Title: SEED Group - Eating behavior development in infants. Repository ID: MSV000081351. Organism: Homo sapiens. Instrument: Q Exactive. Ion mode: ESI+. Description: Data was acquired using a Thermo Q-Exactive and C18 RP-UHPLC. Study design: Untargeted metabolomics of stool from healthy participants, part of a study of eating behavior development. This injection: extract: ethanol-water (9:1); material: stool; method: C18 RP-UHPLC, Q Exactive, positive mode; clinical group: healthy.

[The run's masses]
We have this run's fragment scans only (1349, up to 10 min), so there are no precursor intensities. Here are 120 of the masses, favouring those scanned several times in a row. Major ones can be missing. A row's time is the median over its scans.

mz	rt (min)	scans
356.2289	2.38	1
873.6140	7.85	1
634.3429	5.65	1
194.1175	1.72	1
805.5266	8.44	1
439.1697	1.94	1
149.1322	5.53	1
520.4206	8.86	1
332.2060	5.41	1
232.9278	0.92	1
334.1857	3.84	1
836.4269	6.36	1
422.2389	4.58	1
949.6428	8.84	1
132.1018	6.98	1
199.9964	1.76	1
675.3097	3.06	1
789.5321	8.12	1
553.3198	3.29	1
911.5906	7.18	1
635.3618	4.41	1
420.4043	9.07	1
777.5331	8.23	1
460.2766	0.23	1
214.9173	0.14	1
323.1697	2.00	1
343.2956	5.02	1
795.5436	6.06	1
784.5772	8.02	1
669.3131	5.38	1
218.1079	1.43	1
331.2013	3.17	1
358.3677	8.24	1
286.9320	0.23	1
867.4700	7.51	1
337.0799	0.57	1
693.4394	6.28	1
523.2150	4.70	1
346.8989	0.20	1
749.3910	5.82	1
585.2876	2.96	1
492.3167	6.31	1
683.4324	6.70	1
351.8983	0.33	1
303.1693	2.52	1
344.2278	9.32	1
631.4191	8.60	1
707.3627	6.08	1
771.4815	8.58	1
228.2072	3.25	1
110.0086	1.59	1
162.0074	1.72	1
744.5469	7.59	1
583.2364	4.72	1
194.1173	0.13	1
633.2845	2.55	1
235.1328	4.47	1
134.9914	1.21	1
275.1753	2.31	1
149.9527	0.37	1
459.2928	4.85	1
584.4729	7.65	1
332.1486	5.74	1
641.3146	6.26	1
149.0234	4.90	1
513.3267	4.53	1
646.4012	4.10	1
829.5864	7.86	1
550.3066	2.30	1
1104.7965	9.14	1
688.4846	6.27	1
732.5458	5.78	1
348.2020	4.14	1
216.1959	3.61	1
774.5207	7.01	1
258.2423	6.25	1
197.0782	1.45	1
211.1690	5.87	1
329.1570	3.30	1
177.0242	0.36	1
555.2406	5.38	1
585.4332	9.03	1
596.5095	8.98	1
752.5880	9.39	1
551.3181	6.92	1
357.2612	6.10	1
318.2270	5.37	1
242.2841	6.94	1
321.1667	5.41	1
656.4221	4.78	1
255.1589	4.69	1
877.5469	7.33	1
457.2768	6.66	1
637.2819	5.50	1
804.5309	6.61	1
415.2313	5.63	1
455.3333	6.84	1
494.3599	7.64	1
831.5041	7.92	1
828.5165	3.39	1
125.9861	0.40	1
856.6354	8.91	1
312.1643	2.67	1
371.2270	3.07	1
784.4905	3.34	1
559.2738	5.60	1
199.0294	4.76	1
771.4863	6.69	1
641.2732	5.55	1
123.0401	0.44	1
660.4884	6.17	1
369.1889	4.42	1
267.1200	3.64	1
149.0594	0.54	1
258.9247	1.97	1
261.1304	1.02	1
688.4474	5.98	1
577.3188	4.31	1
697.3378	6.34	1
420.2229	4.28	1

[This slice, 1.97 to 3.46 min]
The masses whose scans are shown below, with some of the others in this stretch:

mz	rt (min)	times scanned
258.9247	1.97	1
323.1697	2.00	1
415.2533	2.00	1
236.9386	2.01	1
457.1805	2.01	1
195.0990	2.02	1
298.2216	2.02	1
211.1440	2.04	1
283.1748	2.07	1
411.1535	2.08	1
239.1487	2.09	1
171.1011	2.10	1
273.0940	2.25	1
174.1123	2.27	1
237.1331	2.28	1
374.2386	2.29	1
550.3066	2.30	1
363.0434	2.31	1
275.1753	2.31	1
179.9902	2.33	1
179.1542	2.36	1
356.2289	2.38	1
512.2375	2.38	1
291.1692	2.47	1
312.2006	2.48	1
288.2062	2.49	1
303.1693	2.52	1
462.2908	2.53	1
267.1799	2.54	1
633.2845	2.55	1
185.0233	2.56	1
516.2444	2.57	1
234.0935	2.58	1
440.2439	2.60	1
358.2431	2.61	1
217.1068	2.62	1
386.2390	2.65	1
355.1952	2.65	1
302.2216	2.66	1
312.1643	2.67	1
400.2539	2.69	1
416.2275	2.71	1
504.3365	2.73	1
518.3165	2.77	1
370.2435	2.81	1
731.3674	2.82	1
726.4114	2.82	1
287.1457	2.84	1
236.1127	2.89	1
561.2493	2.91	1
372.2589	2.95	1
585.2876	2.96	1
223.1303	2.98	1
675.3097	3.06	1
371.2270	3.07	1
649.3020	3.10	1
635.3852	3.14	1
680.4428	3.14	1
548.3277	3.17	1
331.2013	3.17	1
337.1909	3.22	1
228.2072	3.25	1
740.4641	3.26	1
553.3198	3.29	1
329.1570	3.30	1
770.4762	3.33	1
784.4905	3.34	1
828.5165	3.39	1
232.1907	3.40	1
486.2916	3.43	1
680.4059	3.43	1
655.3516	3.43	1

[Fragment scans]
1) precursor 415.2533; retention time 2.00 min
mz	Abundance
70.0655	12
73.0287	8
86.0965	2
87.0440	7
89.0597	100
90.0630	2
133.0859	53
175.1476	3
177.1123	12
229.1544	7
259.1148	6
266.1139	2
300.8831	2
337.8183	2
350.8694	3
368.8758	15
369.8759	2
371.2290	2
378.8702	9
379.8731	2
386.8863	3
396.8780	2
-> Low-mass fragments fit 89.0597 C4H9O2+, 87.0440 C4H7O2+, 73.0287 C3H5O2+, 70.0655 C4H8N+. Commonly read as 89.0597 (polyethylene glycol unit), though other structures fit.

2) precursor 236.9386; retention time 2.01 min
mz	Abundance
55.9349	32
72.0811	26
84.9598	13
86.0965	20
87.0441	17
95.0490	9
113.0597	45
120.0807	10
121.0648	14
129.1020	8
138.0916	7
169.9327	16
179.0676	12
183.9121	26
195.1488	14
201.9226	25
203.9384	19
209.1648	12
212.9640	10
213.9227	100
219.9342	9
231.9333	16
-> Likely inorganic or metal-containing ion. Confidence 0.80.

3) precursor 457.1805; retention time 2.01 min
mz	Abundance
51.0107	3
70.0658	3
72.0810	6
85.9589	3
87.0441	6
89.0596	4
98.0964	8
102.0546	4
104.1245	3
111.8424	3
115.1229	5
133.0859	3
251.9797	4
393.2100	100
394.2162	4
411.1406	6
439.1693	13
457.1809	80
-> Formula candidates: C23H27FN4O3P+, score 0.16. Precursor loses H2O to 439.1693. Low-mass fragments fit 115.1229 C6H15N2+, 98.0964 C6H12N+, 87.0441 C4H7O2+, 72.0810 C4H10N+.

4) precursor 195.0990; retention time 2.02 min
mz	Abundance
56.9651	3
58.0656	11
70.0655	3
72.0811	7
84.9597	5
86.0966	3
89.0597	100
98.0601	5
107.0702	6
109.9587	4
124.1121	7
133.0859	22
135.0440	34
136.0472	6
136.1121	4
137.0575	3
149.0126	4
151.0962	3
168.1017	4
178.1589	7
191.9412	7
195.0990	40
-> Low-mass fragments fit 107.0702 C4H11O3+, 89.0597 C4H9O2+, 72.0811 C4H10N+, 58.0656 C3H8N+. Commonly read as 89.0597 (polyethylene glycol unit), though other structures fit.

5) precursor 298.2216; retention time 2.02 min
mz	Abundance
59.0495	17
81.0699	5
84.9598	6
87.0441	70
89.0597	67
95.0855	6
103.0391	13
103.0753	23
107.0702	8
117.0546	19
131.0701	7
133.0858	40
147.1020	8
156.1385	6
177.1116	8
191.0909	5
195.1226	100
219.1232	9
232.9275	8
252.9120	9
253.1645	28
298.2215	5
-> Ion formula probably C13H32NO6+. Confidence 0.61.
Peak formulas, by exact mass: 59.0495 C3H7O+; 81.0699 C6H9+; 87.0441 C4H7O2+; 89.0597 C4H9O2+; 95.0855 C7H11+; 103.0391 C4H7O3+; 103.0753 C5H11O2+; 107.0702 C4H11O3+; 117.0546 C5H9O3+; 131.0701 C6H11O3+; 147.1020 C7H15O3+; 156.1385 C9H18NO+; 195.1226 C8H19O5+; 253.1645 C11H25O6+; 298.2215 precursor

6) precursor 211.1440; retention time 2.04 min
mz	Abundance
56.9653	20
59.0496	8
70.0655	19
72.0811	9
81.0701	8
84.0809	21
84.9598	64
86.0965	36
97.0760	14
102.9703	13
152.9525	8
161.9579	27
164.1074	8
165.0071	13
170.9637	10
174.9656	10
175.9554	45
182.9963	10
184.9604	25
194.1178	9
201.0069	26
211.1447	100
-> Ion formula probably C11H19N2O2+. This scan alone may not settle the call.

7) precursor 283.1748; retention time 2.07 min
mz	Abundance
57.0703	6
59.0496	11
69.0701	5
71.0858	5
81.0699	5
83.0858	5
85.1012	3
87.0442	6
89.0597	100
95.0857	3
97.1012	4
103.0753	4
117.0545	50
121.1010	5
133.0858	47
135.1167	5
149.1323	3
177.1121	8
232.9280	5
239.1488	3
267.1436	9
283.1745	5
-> [M+H]+ of C12H26O7; probably Hexaethylene glycol, OCCOCCOCCOCCOCCOCCO or a near isomer. Confidence 0.76.
Peak formulas, by exact mass: 57.0703 C4H9+; 59.0496 C3H7O+; 69.0701 C5H9+; 71.0858 C5H11+; 81.0699 C6H9+; 83.0858 C6H11+; 87.0442 C4H7O2+; 89.0597 C4H9O2+; 97.1012 C7H13+; 117.0545 C5H9O3+; 121.1010 C9H13+; 135.1167 C10H15+; 177.1121 C8H17O4+; 267.1436 C11H23O7+; 283.1745 precursor
Structure candidates for C12H26O7 [M+H]+, most likely first: 0.49 Hexaethylene glycol, OCCOCCOCCOCCOCCOCCO; 0.51 other

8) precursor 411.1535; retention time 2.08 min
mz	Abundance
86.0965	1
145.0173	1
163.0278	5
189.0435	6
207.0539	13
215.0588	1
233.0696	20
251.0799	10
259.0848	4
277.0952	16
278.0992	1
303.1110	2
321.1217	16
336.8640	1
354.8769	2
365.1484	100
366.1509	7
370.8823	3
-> Formula candidates: C14H27N4O8S+, score 0.15. Precursor loses CH2O2 to 365.1484.

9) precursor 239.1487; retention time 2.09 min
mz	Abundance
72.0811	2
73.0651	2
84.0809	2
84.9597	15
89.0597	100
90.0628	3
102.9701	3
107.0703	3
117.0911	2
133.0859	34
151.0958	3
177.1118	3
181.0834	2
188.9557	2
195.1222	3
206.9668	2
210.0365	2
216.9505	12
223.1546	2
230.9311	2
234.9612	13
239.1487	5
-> [M+H]+ of C10H22O6, probably pentaethylene glycol, OCCOCCOCCOCCOCCO. Confidence 0.87. Likely class: Organooxygen compounds.
Peak formulas, by exact mass: 89.0597 C4H9O2+; 239.1487 precursor
Structure candidates for C10H22O6 [M+H]+, most likely first: 0.87 pentaethylene glycol, OCCOCCOCCOCCOCCO; 0.13 other

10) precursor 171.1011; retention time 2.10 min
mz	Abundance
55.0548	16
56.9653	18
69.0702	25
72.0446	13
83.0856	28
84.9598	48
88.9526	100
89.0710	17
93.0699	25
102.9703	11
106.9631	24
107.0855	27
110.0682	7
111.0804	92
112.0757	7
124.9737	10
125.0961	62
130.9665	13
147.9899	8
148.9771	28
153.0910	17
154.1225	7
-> Ion C9H15O3+, likely [M+H]+ of C9H14O3; structure open. Confidence 0.79.
Peak formulas, by exact mass: 55.0548 C4H7+; 69.0702 C5H9+; 83.0856 C6H11+; 93.0699 C7H9+; 107.0855 C8H11+; 111.0804 C7H11O+; 125.0961 C8H13O+; 153.0910 C9H13O2+

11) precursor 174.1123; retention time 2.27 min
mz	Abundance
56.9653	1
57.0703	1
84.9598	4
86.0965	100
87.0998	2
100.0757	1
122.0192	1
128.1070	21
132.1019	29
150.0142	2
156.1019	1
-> [M+H]+ of C8H15NO3; a weak lead is N-acetyl-l-leucine, CC(=O)NC(CC(C)C)C(=O)O or something close to it. Confidence 0.63.
Peak formulas, by exact mass: 86.0965 C5H12N+; 128.1070 C7H14NO+; 132.1019 C6H14NO2+

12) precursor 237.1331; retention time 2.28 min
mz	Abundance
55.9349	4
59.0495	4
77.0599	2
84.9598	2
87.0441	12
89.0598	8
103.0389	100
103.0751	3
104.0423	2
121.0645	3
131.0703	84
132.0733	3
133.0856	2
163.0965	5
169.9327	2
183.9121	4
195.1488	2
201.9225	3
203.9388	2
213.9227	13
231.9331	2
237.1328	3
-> [M+H]+ of C10H20O6, probably ethyl 2-[2-[2-(2-hydroxyethoxy)ethoxy]ethoxy]acetate, CCOC(=O)COCCOCCOCCO. Confidence 0.74.
Peak formulas, by exact mass: 59.0495 C3H7O+; 87.0441 C4H7O2+; 89.0598 C4H9O2+; 103.0389 C4H7O3+; 131.0703 C6H11O3+; 163.0965 C7H15O4+; 237.1328 precursor
Structure candidates for C10H20O6 [M+H]+, most likely first: 0.74 ethyl 2-[2-[2-(2-hydroxyethoxy)ethoxy]ethoxy]acetate, CCOC(=O)COCCOCCOCCO; 0.26 other

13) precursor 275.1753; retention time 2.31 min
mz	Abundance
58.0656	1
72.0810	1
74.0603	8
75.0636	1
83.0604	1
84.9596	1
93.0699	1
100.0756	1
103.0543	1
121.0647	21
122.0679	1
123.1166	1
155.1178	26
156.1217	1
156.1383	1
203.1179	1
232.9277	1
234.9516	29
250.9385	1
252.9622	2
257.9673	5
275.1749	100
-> Low-mass fragments fit 155.1178 C8H15N2O+, 121.0647 C8H9O+, 74.0603 C3H8NO+, 72.0810 C4H10N+.

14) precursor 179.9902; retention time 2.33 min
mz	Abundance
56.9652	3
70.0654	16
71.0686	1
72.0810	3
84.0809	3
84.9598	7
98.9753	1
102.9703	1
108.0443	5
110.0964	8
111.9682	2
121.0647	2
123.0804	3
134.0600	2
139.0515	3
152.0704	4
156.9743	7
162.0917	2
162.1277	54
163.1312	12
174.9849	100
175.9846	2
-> No confident match or formula.

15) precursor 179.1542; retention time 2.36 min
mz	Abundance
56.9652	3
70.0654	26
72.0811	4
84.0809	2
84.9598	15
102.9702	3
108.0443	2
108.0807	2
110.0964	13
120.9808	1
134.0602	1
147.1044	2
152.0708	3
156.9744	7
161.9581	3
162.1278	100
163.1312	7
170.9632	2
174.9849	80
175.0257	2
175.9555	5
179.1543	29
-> Ion C11H19N2+, likely [M+H]+ of C11H18N2; structure open. Confidence 0.74.
Peak formulas, by exact mass: 70.0654 C4H8N+; 110.0964 C7H12N+; 162.1278 C11H16N+; 179.1543 precursor

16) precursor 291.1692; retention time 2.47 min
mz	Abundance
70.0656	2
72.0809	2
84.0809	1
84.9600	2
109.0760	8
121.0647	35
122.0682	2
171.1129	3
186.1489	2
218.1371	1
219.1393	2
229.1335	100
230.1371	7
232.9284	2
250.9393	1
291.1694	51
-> Ion C16H23N2O3+, likely [M+H]+ of C16H22N2O3; structure open. This scan alone may not settle the call. Confidence 0.78.
Peak formulas, by exact mass: 109.0760 C6H9N2+; 121.0647 C8H9O+; 229.1335 C14H17N2O+; 291.1694 precursor
Structure candidates for C16H22N2O3 [M+H]+, most likely first: 0.09 CN1CCC(C(=O)NC(Cc2ccccc2)C(=O)O)CC1; 0.04 3-phenyl-2-[(2-piperidin-4-ylacetyl)amino]propanoic acid, O=C(CC1CCNCC1)NC(Cc1ccccc1)C(=O)O (in silico); 0.03 3-phenyl-2-(3-pyrrolidin-3-ylpropanoylamino)propanoic acid, O=C(CCC1CCNC1)NC(Cc1ccccc1)C(=O)O; 0.84 other

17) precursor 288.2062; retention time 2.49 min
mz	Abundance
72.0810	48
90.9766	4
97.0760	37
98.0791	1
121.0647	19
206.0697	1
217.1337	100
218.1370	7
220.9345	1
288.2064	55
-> Formula candidates: C17H26N3O+, score 0.73. The first would be C17H25N3O as [M+H]+. Assuming C17H26N3O+: fragment formulas: 217.1337 C13H17N2O+, 121.0647 C8H9O+, 97.0760 C5H9N2+, 72.0810 C4H10N+.

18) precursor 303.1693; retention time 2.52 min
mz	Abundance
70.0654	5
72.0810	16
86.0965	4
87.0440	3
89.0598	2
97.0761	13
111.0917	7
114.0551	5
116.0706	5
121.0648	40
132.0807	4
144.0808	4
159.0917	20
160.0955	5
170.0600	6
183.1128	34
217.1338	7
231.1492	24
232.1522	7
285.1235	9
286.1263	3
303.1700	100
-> Ion formula probably C17H23N2O3+. This scan alone may not settle the call. Confidence 0.63.
Peak formulas, by exact mass: 70.0654 C4H8N+; 72.0810 C4H10N+; 86.0965 C5H12N+; 87.0440 C4H7O2+; 97.0761 C5H9N2+; 111.0917 C6H11N2+; 114.0551 C5H8NO2+; 116.0706 C5H10NO2+; 121.0648 C8H9O+; 132.0807 C9H10N+; 144.0808 C10H10N+; 159.0917 C10H11N2+; 170.0600 C11H8NO+; 183.1128 C9H15N2O2+; 217.1338 C13H17N2O+; 231.1492 C14H19N2O+; 303.1700 precursor

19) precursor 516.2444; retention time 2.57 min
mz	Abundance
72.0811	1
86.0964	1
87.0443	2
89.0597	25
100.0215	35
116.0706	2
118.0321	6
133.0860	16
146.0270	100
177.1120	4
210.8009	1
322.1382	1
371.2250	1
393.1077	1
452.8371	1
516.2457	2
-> Formula candidates: C25H42NO6S2+, score 0.15. Low-mass fragments fit 89.0597 C4H9O2+. Commonly read as 89.0597 (polyethylene glycol unit), though other structures fit.

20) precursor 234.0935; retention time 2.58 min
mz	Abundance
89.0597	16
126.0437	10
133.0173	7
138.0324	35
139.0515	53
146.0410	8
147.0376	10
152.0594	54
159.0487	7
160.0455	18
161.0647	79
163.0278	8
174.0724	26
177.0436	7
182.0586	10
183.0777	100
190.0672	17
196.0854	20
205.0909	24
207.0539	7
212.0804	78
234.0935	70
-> Precursor loses C2H4O2 to 174.0724. Low-mass fragments fit 89.0597 C4H9O2+. Commonly read as 89.0597 (polyethylene glycol unit), though other structures fit.

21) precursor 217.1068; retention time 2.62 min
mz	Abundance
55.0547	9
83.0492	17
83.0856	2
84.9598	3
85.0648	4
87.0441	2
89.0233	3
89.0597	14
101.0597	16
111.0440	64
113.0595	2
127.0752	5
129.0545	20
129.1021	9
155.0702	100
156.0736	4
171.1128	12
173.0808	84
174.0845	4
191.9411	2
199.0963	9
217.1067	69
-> Tentatively Lactone G (AA-DEG), O=C1CCCCC(=O)OCCOCCO1 (C10H16O5, [M+H]+). Confidence 0.62.
Peak formulas, by exact mass: 55.0547 C4H7+; 83.0492 C5H7O+; 89.0597 C4H9O2+; 101.0597 C5H9O2+; 111.0440 C6H7O2+; 127.0752 C7H11O2+; 129.0545 C6H9O3+; 155.0702 C8H11O3+; 173.0808 C8H13O4+; 199.0963 C10H15O4+; 217.1067 precursor
Structure candidates for C10H16O5 [M+H]+, most likely first: 0.62 Lactone G (AA-DEG), O=C1CCCCC(=O)OCCOCCO1; 0.38 other

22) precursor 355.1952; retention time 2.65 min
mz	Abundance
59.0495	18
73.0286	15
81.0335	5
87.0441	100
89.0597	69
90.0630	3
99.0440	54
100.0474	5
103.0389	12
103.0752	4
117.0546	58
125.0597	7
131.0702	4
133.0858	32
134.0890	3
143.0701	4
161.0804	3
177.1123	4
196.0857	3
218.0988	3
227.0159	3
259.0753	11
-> Ion C15H31O9+, likely [M+H]+ of C15H30O9; structure open. Confidence 0.88.
Peak formulas, by exact mass: 59.0495 C3H7O+; 73.0286 C3H5O2+; 81.0335 C5H5O+; 87.0441 C4H7O2+; 89.0597 C4H9O2+; 99.0440 C5H7O2+; 103.0389 C4H7O3+; 117.0546 C5H9O3+; 125.0597 C7H9O2+; 177.1123 C8H17O4+
Structure candidates for C15H30O9 [M+H]+, most likely first: 0.23 O=C(O)CCOCCOCCOCCOCCOCCOCCO; 0.06 COC(=O)COCCOCCOCCOCCOCCOCCO; 0.71 other

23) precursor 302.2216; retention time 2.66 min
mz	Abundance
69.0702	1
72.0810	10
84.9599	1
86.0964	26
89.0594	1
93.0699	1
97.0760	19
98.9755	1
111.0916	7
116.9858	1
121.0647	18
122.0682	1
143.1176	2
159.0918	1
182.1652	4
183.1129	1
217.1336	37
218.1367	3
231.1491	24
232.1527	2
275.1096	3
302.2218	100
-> Formula candidates: C18H28N3O+, score 0.09. Low-mass fragments fit 111.0916 C6H11N2+, 97.0760 C5H9N2+, 86.0964 C5H12N+, 72.0810 C4H10N+. Commonly read as 86.0964 (leucine or isoleucine immonium), though other structures fit.

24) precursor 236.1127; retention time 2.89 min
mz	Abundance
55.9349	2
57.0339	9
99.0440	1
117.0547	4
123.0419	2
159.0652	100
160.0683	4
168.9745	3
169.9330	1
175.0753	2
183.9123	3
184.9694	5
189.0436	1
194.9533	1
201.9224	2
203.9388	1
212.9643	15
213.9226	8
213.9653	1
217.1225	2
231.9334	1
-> [M+NH4]+ of C9H14O6, probably triacetin, CC(=O)OCC(COC(C)=O)OC(C)=O. Confidence 0.71.
Peak formulas, by exact mass: 57.0339 C3H5O+; 117.0547 C5H9O3+; 159.0652 C7H11O4+
Structure candidates for C9H14O6 [M+NH4]+, most likely first: 0.71 triacetin, CC(=O)OCC(COC(C)=O)OC(C)=O; 0.09 1,1-diacetyloxypropan-2-yl acetate, CC(=O)OC(C)C(OC(C)=O)OC(C)=O; 0.04 2,2-diacetyloxypropyl acetate, CC(=O)OCC(C)(OC(C)=O)OC(C)=O; 0.16 other

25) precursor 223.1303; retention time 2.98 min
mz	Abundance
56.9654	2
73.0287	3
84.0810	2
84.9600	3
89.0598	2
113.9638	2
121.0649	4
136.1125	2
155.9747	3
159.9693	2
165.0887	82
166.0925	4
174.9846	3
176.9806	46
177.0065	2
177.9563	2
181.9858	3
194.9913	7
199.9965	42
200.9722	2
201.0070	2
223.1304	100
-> Ion formula probably C11H20NaO3+.

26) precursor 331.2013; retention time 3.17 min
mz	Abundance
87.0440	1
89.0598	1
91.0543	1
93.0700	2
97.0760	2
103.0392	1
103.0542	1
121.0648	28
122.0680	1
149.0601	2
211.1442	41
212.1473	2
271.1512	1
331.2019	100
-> Ion formula probably C19H27N2O3+. Confidence 0.77.
Peak formulas, by exact mass: 93.0700 C7H9+; 97.0760 C5H9N2+; 121.0648 C8H9O+; 149.0601 C9H9O2+; 211.1442 C11H19N2O2+; 331.2019 precursor

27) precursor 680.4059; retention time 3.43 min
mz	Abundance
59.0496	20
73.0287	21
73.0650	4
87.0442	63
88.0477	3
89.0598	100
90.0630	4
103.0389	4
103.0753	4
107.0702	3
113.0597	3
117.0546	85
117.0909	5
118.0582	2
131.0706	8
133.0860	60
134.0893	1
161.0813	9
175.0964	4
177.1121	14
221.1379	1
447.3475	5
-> Ion C29H62NO16+, likely [M+NH4]+ of C29H58O16; structure open. Confidence 0.80. Likely class: Carboxylic acids and derivatives.
Peak formulas, by exact mass: 59.0496 C3H7O+; 73.0287 C3H5O2+; 73.0650 C4H9O+; 87.0442 C4H7O2+; 89.0598 C4H9O2+; 103.0389 C4H7O3+; 103.0753 C5H11O2+; 117.0546 C5H9O3+; 117.0909 C6H13O2+; 131.0706 C6H11O3+; 161.0813 C7H13O4+; 175.0964 C8H15O4+; 177.1121 C8H17O4+
Structure candidates for C29H58O16 [M+NH4]+, most likely first: 0.21 O=C(O)CCOCCOCCOCCOCCOCCOCCOCCOCCOCCOCCOCCOCCOCCO; 0.11 COC(=O)COCCOCCOCCOCCOCCOCCOCCOCCOCCOCCOCCOCCOCCO; 0.04 O=COCCOCCOCCOCCOCCOCCOCCOCCOCCOCCOCCOCCOCCOCCO (in silico); 0.64 other

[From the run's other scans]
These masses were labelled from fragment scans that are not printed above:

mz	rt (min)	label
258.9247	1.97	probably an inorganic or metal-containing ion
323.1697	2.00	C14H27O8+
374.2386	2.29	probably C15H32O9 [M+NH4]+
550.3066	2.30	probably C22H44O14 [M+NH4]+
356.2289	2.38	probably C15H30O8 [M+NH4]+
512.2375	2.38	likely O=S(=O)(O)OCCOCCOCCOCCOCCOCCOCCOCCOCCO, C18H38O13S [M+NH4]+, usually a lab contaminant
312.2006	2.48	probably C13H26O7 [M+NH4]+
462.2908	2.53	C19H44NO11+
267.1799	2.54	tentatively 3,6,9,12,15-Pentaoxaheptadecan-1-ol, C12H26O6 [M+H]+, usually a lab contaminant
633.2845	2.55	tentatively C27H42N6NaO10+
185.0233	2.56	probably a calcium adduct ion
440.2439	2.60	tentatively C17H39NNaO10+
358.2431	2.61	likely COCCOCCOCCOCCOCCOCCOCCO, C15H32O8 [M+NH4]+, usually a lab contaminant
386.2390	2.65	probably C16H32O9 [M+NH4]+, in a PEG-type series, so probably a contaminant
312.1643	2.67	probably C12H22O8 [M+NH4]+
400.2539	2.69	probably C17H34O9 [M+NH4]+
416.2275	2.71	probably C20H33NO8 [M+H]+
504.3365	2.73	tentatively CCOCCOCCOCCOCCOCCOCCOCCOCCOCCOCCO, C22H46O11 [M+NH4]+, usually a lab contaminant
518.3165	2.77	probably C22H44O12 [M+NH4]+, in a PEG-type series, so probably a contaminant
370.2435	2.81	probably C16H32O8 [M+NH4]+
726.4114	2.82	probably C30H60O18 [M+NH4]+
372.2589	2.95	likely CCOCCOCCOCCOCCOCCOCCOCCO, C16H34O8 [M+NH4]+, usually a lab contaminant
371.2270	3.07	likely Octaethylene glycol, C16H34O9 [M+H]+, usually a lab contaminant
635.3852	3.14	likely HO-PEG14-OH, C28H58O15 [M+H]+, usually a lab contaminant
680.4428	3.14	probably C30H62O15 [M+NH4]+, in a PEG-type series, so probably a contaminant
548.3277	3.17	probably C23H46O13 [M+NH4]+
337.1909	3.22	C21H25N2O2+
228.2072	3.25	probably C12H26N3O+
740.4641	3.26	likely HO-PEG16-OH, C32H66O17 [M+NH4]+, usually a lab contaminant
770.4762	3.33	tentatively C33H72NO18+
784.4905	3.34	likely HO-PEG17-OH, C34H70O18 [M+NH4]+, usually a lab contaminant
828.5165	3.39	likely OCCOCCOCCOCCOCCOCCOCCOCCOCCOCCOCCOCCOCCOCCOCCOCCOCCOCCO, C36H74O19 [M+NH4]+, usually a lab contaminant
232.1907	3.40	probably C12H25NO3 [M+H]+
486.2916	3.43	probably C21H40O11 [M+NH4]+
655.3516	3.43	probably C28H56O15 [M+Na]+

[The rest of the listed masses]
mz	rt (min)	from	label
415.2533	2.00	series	likely an ethoxylated polymer, one of a series 44.026 Da apart in neutral mass
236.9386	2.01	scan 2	probably an inorganic or metal-containing ion
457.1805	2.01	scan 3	not assigned
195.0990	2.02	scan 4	not assigned
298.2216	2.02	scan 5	tentatively C13H32NO6+
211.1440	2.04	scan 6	tentatively C11H19N2O2+
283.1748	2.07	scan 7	likely Hexaethylene glycol or an isomer, C12H26O7 [M+H]+, usually a lab contaminant
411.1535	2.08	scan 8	not assigned
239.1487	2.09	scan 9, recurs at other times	likely pentaethylene glycol, C10H22O6 [M+H]+, usually a lab contaminant (perhaps background, or a peak's tail)
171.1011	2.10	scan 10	probably C9H14O3 [M+H]+
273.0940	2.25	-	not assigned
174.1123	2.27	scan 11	tentatively N-acetyl-l-leucine or an isomer, C8H15NO3 [M+H]+
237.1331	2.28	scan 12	likely ethyl 2-[2-[2-(2-hydroxyethoxy)ethoxy]ethoxy]acetate, C10H20O6 [M+H]+, usually a lab contaminant
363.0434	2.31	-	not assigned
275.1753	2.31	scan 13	not assigned
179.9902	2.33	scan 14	not assigned
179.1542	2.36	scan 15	probably C11H18N2 [M+H]+
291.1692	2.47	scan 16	probably C16H22N2O3 [M+H]+
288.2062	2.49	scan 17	not assigned
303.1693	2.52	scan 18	tentatively C17H23N2O3+
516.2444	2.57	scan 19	not assigned
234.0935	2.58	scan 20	not assigned
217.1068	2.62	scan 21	tentatively Lactone G (AA-DEG), C10H16O5 [M+H]+, usually a lab contaminant
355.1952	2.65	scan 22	probably C15H30O9 [M+H]+
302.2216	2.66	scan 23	not assigned
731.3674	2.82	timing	probably [M+Na]+ of the molecule that gives 726.4114 (C30H60O18)
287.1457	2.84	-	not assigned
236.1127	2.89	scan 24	likely triacetin, C9H14O6 [M+NH4]+
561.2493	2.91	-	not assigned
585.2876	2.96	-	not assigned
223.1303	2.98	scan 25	tentatively C11H20NaO3+
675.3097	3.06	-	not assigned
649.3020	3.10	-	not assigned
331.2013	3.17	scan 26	tentatively C19H27N2O3+
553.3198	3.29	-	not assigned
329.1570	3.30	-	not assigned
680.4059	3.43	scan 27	probably C29H58O16 [M+NH4]+

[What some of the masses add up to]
- At 2.82 min, 2 masses probably come from one molecule, C30H60O18: 726.4114 [M+NH4]+ and 731.3674 [M+Na]+.